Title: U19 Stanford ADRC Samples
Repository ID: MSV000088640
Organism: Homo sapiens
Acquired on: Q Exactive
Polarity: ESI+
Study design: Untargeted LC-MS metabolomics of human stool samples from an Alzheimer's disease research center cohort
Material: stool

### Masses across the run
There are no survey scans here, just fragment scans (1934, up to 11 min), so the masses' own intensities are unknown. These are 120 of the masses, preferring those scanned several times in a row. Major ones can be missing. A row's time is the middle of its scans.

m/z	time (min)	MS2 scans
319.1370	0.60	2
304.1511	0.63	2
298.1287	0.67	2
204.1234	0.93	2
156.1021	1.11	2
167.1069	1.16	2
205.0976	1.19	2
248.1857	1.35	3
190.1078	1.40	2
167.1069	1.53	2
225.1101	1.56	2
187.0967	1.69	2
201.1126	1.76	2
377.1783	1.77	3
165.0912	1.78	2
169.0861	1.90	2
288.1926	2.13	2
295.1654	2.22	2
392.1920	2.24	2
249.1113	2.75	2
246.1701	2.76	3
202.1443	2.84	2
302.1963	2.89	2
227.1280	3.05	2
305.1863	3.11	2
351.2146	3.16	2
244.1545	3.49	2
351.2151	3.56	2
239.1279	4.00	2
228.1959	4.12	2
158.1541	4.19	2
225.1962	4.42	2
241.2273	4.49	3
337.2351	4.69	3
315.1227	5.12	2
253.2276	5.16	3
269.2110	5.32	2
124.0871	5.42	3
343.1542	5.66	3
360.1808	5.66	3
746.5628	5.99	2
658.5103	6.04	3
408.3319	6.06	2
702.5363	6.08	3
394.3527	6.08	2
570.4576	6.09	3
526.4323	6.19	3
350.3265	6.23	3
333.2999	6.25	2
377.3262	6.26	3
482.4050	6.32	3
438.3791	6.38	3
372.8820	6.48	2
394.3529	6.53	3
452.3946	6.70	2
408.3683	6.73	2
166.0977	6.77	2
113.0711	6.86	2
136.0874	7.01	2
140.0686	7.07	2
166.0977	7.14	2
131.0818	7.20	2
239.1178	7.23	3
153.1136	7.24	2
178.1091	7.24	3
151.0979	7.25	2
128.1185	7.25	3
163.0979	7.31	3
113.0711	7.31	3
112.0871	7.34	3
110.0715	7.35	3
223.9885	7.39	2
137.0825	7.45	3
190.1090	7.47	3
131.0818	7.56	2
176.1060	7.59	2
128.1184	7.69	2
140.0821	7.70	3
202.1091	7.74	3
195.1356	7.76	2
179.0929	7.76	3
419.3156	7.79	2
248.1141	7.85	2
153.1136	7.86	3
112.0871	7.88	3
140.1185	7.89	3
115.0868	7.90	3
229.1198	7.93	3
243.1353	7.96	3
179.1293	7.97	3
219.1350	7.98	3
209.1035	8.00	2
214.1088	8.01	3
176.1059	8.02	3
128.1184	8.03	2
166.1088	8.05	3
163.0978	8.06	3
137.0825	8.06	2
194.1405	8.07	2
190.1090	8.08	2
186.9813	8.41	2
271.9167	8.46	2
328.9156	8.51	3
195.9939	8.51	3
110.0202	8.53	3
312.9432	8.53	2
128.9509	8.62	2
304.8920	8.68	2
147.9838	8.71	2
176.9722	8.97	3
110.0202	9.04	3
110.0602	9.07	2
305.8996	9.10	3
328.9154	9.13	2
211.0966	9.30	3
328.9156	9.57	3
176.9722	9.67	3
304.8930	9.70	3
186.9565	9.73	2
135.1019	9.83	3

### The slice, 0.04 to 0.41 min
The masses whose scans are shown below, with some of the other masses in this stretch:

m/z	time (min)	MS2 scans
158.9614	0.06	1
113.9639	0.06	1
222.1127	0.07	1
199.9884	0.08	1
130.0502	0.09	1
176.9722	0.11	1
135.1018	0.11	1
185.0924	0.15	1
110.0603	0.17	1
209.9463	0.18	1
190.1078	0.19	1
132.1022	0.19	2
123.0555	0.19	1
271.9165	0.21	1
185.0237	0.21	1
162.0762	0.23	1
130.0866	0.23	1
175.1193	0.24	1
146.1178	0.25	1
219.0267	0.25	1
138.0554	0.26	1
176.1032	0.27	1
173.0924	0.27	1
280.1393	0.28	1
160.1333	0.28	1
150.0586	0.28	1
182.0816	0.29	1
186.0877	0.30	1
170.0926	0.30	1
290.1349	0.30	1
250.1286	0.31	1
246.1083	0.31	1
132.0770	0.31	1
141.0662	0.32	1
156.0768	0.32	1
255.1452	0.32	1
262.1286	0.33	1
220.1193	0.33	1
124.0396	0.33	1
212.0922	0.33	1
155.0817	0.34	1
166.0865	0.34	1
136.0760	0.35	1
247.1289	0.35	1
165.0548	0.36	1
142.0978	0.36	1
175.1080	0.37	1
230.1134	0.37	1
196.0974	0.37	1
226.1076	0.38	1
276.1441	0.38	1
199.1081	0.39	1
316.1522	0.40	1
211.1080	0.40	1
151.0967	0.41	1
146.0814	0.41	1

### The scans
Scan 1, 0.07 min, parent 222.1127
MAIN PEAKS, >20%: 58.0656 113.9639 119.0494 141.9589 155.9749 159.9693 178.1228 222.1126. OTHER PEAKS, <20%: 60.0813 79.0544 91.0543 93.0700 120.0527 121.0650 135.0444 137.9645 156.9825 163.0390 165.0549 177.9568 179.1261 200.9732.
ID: Ion formula C12H16NO3+; adduct and structure open. Confidence 1.00.

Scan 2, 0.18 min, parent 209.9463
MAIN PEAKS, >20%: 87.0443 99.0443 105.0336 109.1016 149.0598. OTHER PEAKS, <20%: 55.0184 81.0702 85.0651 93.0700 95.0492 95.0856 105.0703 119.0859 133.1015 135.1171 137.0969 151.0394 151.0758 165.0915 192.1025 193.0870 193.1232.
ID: Formula: undetermined. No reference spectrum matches.

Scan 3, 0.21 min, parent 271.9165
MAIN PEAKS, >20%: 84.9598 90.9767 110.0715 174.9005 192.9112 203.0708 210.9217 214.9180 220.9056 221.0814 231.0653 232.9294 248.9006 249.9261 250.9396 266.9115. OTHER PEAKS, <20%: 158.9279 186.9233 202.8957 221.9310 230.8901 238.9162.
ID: Likely inorganic or metal-containing ion. Confidence 0.65.

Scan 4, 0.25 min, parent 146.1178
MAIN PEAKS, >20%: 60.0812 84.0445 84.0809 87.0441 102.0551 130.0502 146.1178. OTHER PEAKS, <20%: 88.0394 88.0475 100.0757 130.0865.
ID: Ion formula C7H16NO2+; adduct and structure open. Confidence 1.00.

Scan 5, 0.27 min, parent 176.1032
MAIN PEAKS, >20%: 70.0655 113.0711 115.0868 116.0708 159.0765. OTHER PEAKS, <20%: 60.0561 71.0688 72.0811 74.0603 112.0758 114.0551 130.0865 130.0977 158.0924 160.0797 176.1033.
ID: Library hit: Citrulline; C6H13N3O3; [M+H]+; NC(=O)NCCCC(N)C(=O)O.

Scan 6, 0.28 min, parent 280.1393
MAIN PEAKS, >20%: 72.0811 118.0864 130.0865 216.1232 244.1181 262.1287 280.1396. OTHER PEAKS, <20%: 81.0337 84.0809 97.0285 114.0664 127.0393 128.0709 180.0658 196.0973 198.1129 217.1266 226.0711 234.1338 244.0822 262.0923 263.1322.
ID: Likely formula C11H21NO7 ([M+H]+, ion C11H22NO7+). Confidence 0.97. Likely class: Carboxylic acids and derivatives.
Structure candidates for C11H21NO7 [M+H]+, most likely first:
N-(1-Deoxy-1-fructosyl)valine, CC(C)C(NCC1(O)OC(CO)C(O)C1O)C(=O)O, p=0.15
CC(C)C(NCC(=O)C(O)C(O)C(O)CO)C(=O)O, p=0.08
N-(1-deoxy-fructopyranos-1-yl)-valine betaine, CC(C)C(NCC1(O)OCC(O)C(O)C1O)C(=O)O, p=0.07
not listed, p=0.70

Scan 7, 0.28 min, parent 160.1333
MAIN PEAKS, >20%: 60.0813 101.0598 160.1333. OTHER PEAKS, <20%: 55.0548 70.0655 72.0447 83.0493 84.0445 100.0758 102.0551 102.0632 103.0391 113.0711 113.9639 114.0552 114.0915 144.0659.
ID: Ion formula C8H18NO2+; adduct and structure open. Confidence 1.00.

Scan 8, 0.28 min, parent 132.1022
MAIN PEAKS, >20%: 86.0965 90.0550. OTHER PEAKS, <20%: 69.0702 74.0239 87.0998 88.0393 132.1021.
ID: Ion formula C6H14NO2+; adduct and structure open. Confidence 1.00.

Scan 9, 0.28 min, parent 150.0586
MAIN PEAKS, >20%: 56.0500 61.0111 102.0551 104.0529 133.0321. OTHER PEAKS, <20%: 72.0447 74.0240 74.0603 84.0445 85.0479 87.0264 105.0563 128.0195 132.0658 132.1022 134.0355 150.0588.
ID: Neutral formula C5H11NO2S ([M+H]+); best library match Methionine, SMILES OC(=O)C(N)CCSC. A positional isomer or stereoisomer could give the same spectrum.

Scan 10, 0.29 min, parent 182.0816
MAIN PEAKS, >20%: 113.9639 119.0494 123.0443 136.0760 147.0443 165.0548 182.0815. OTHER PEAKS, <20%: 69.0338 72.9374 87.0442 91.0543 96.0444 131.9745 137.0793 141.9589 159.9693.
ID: Precursor loses NH3 to 165.0548, H2O + NH3 to 147.0443, CH2O2 to 136.0760. [M+H]+ of C9H11NO3, probably Tyrosine, NC(Cc1ccc(O)cc1)C(=O)O. Confidence 0.76.
Structure candidates for C9H11NO3 [M+H]+, most likely first:
Tyrosine, NC(Cc1ccc(O)cc1)C(=O)O, p=0.76
not listed, p=0.24

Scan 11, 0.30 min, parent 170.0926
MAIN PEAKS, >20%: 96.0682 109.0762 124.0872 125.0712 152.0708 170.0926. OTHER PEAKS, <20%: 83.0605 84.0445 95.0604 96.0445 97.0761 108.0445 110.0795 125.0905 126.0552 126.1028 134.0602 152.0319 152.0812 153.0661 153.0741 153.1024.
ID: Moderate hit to 3-methylhistidine, Cn1cncc1CC(N)C(=O)O; C7H11N3O2 as [M+H]+. The formula is firmer than the structure. The spectrum does not separate it from 1-Methyl-L-histidine (Cn1cnc(CC(N)C(=O)O)c1). Compound class: Organic acids and derivatives > Carboxylic acids and derivatives.

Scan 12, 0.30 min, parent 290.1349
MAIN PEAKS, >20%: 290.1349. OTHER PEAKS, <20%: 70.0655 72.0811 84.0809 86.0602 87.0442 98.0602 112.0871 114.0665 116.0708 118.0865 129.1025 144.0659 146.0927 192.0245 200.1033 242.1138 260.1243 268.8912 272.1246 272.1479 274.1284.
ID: Ion formula C11H20N3O6+; adduct and structure open. Confidence 0.93.

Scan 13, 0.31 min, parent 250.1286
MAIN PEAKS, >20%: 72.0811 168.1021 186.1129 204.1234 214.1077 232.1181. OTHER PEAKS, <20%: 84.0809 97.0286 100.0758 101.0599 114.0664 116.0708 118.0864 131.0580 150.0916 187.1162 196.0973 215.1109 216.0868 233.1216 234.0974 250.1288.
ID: Likely formula C10H19NO6 ([M+H]+, ion C10H20NO6+). Confidence 0.99. Likely class: Carboxylic acids and derivatives.
Structure candidates for C10H19NO6 [M+H]+, most likely first:
CC(C)C(NCC1(O)OCC(O)C1O)C(=O)O (in silico), p=0.14
CC(C)C(NCC(=O)C(O)C(O)CO)C(=O)O, p=0.13
O=C(O)CCCCNCC1(O)OCC(O)C1O, p=0.04
not listed, p=0.69

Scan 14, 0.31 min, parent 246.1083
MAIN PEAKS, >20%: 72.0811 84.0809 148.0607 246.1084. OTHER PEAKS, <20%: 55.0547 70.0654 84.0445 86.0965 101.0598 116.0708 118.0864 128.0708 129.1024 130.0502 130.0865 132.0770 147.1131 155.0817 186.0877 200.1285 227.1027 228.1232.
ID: Ion formula C9H16N3O5+; adduct and structure open. Confidence 0.96.

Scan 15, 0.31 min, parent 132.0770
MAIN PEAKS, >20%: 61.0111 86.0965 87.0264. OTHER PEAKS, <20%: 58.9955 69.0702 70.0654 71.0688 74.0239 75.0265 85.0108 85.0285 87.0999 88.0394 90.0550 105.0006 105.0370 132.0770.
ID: Ion formula C4H10N3O2+; adduct and structure open. A better scan would help confirm this. Some main peaks are unassigned, so the spectrum may be mixed.

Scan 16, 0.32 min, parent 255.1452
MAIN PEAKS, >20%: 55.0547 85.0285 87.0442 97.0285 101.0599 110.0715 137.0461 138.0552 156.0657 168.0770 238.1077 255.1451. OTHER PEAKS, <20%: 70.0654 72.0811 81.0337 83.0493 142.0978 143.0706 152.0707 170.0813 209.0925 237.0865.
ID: Likely formula C11H18N4O3 ([M+H]+, ion C11H19N4O3+). Confidence 0.81.

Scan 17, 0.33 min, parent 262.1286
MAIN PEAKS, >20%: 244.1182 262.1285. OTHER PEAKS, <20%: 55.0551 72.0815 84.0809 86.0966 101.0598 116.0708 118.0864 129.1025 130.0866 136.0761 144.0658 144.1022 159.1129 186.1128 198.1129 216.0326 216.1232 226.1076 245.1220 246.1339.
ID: Comes out with scan 6, and together they fit one molecule, C11H21NO7, as [M+H]+ there and [M+H-H2O]+ here. The ion is then C11H20NO6+.

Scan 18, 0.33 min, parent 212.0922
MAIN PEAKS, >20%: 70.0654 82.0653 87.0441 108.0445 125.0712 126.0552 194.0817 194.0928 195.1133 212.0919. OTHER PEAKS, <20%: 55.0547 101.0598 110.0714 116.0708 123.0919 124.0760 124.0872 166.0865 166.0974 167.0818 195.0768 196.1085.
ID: Ion formula C10H14NO4+; adduct and structure open. Confidence 0.99.

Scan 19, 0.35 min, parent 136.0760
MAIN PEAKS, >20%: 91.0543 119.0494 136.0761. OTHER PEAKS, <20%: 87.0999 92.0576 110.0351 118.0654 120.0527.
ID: Ion formula C8H10NO+; adduct and structure open. Possibly formed in the source. Confidence 1.00.

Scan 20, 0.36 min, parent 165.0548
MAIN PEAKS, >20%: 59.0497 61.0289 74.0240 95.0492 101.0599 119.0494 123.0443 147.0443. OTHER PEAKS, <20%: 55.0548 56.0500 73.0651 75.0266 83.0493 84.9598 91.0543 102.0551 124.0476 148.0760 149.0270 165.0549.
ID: Elutes with scan 10, and the two masses fit one molecule, C9H11NO3, as [M+H]+ there and [M+H-NH3]+ here. That would make the ion C9H9O3+.

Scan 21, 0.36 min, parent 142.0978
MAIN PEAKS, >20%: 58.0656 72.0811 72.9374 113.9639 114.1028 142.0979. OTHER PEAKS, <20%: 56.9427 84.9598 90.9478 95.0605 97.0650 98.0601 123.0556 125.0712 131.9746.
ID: Precursor loses CO to 114.1028. Tentative composition C6H12N3O+. A better scan would help confirm this.

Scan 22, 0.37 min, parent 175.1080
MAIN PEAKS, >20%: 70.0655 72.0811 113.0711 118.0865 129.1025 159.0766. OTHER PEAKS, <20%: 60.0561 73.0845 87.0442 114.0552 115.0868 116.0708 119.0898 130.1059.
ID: [M+H]+, C7H14N2O3, CC(C)C(NC(=O)CN)C(=O)O, Gly-Val [level 2] Regioisomers cannot be ruled out by MS2. Class: Organic acids and derivatives / Carboxylic acids and derivatives.

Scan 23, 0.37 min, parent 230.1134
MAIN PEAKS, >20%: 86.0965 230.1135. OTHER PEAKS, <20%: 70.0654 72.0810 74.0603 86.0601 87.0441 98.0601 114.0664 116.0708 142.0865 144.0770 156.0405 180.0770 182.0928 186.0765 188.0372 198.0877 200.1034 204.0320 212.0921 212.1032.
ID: Likely formula C9H15N3O4 ([M+H]+, ion C9H16N3O4+). Confidence 0.73.

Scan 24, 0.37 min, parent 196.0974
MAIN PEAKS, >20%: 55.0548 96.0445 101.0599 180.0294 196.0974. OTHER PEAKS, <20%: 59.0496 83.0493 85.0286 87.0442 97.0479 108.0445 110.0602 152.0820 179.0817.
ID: Ion formula C10H14NO3+; adduct and structure open. Confidence 0.99.
Structure candidates for C10H13NO3 [M+H]+, most likely first:
5-(4-oxo-1-pyridinyl)pentanoic acid, O=C(O)CCCCn1ccc(=O)cc1, p=0.14
O=C([O-])CCCC[n+]1cccc(O)c1 (in silico), p=0.03
not listed, p=0.83

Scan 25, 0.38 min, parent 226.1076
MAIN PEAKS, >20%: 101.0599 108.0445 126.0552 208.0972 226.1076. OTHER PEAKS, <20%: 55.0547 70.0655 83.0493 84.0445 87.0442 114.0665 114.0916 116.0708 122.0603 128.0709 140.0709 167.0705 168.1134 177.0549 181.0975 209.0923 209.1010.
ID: Likely formula C11H15NO4 ([M+H]+, ion C11H16NO4+). Confidence 0.82.

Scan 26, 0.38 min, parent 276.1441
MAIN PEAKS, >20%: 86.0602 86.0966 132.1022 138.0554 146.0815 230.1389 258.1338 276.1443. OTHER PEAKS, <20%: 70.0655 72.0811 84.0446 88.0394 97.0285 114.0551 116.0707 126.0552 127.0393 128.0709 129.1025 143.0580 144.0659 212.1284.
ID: Ion formula C12H22NO6+; adduct and structure open. Confidence 0.98.

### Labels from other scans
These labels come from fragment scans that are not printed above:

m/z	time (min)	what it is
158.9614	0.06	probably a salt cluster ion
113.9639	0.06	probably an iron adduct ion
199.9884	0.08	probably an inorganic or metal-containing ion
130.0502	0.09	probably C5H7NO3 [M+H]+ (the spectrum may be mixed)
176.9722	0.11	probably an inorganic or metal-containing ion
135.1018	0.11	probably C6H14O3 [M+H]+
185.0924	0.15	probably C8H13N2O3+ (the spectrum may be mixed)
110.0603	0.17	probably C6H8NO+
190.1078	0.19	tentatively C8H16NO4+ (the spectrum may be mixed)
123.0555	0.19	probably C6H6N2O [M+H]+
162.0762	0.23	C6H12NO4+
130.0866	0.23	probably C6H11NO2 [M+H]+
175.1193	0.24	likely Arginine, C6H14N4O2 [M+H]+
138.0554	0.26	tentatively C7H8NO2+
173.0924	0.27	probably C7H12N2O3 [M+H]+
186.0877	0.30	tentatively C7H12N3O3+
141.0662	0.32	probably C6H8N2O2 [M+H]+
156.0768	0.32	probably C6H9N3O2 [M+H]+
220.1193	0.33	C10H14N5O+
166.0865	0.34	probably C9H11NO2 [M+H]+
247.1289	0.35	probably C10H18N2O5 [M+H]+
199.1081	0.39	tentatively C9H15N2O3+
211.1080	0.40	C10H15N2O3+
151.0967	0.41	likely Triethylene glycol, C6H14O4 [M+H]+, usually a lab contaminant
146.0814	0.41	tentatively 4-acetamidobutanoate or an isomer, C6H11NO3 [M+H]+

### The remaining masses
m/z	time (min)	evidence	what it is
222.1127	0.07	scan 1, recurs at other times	C12H16NO3+ (perhaps background, or a peak's tail)
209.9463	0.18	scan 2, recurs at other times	no label (perhaps background, or a peak's tail)
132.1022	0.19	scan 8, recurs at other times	C6H14NO2+ (perhaps background, or a peak's tail)
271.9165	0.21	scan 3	probably an inorganic or metal-containing ion
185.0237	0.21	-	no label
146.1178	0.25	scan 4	C7H16NO2+
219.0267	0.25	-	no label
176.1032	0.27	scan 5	putatively Citrulline, C6H13N3O3 [M+H]+
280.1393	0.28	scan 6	probably C11H21NO7 [M+H]+
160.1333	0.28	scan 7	C8H18NO2+
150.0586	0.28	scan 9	putatively Methionine, C5H11NO2S [M+H]+
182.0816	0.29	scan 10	likely Tyrosine, C9H11NO3 [M+H]+
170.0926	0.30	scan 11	tentatively 3-methylhistidine or an isomer, C7H11N3O2 [M+H]+
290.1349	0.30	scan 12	C11H20N3O6+
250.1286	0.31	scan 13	probably C10H19NO6 [M+H]+
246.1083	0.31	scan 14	C9H16N3O5+
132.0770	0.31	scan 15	probably C4H10N3O2+ (the spectrum may be mixed)
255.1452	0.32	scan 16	probably C11H18N4O3 [M+H]+
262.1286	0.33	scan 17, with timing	probably [M+H-H2O]+ of the molecule that gives 280.1393 (C11H21NO7)
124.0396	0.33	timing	probably [M+H-NH3]+ of the molecule that gives 141.0662 (C6H8N2O2)
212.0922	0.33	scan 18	C10H14NO4+
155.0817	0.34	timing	probably [M+H-H2O]+ of the molecule that gives 173.0924 (C7H12N2O3)
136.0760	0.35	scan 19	C8H10NO+
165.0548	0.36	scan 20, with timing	probably [M+H-NH3]+ of the molecule that gives 182.0816 (likely Tyrosine)
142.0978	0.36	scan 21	tentatively C6H12N3O+
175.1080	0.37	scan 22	putatively Gly-Val, C7H14N2O3 [M+H]+
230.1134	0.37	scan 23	probably C9H15N3O4 [M+H]+
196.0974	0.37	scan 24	C10H14NO3+
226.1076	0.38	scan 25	probably C11H15NO4 [M+H]+
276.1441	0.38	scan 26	C12H22NO6+
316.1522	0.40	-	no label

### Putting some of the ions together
- At 0.27 min, 2 masses probably come from one molecule, C7H12N2O3: 173.0924 [M+H]+ and 155.0817 [M+H-H2O]+.
- At 0.28 min, 2 masses probably come from one molecule, C11H21NO7: 280.1393 [M+H]+ and 262.1286 [M+H-H2O]+.
- At 0.29 min, 2 masses probably come from one molecule, likely Tyrosine (C9H11NO3): 182.0816 [M+H]+ and 165.0548 [M+H-NH3]+.
- At 0.32 min, 2 masses probably come from one molecule, C6H8N2O2: 141.0662 [M+H]+ and 124.0396 [M+H-NH3]+.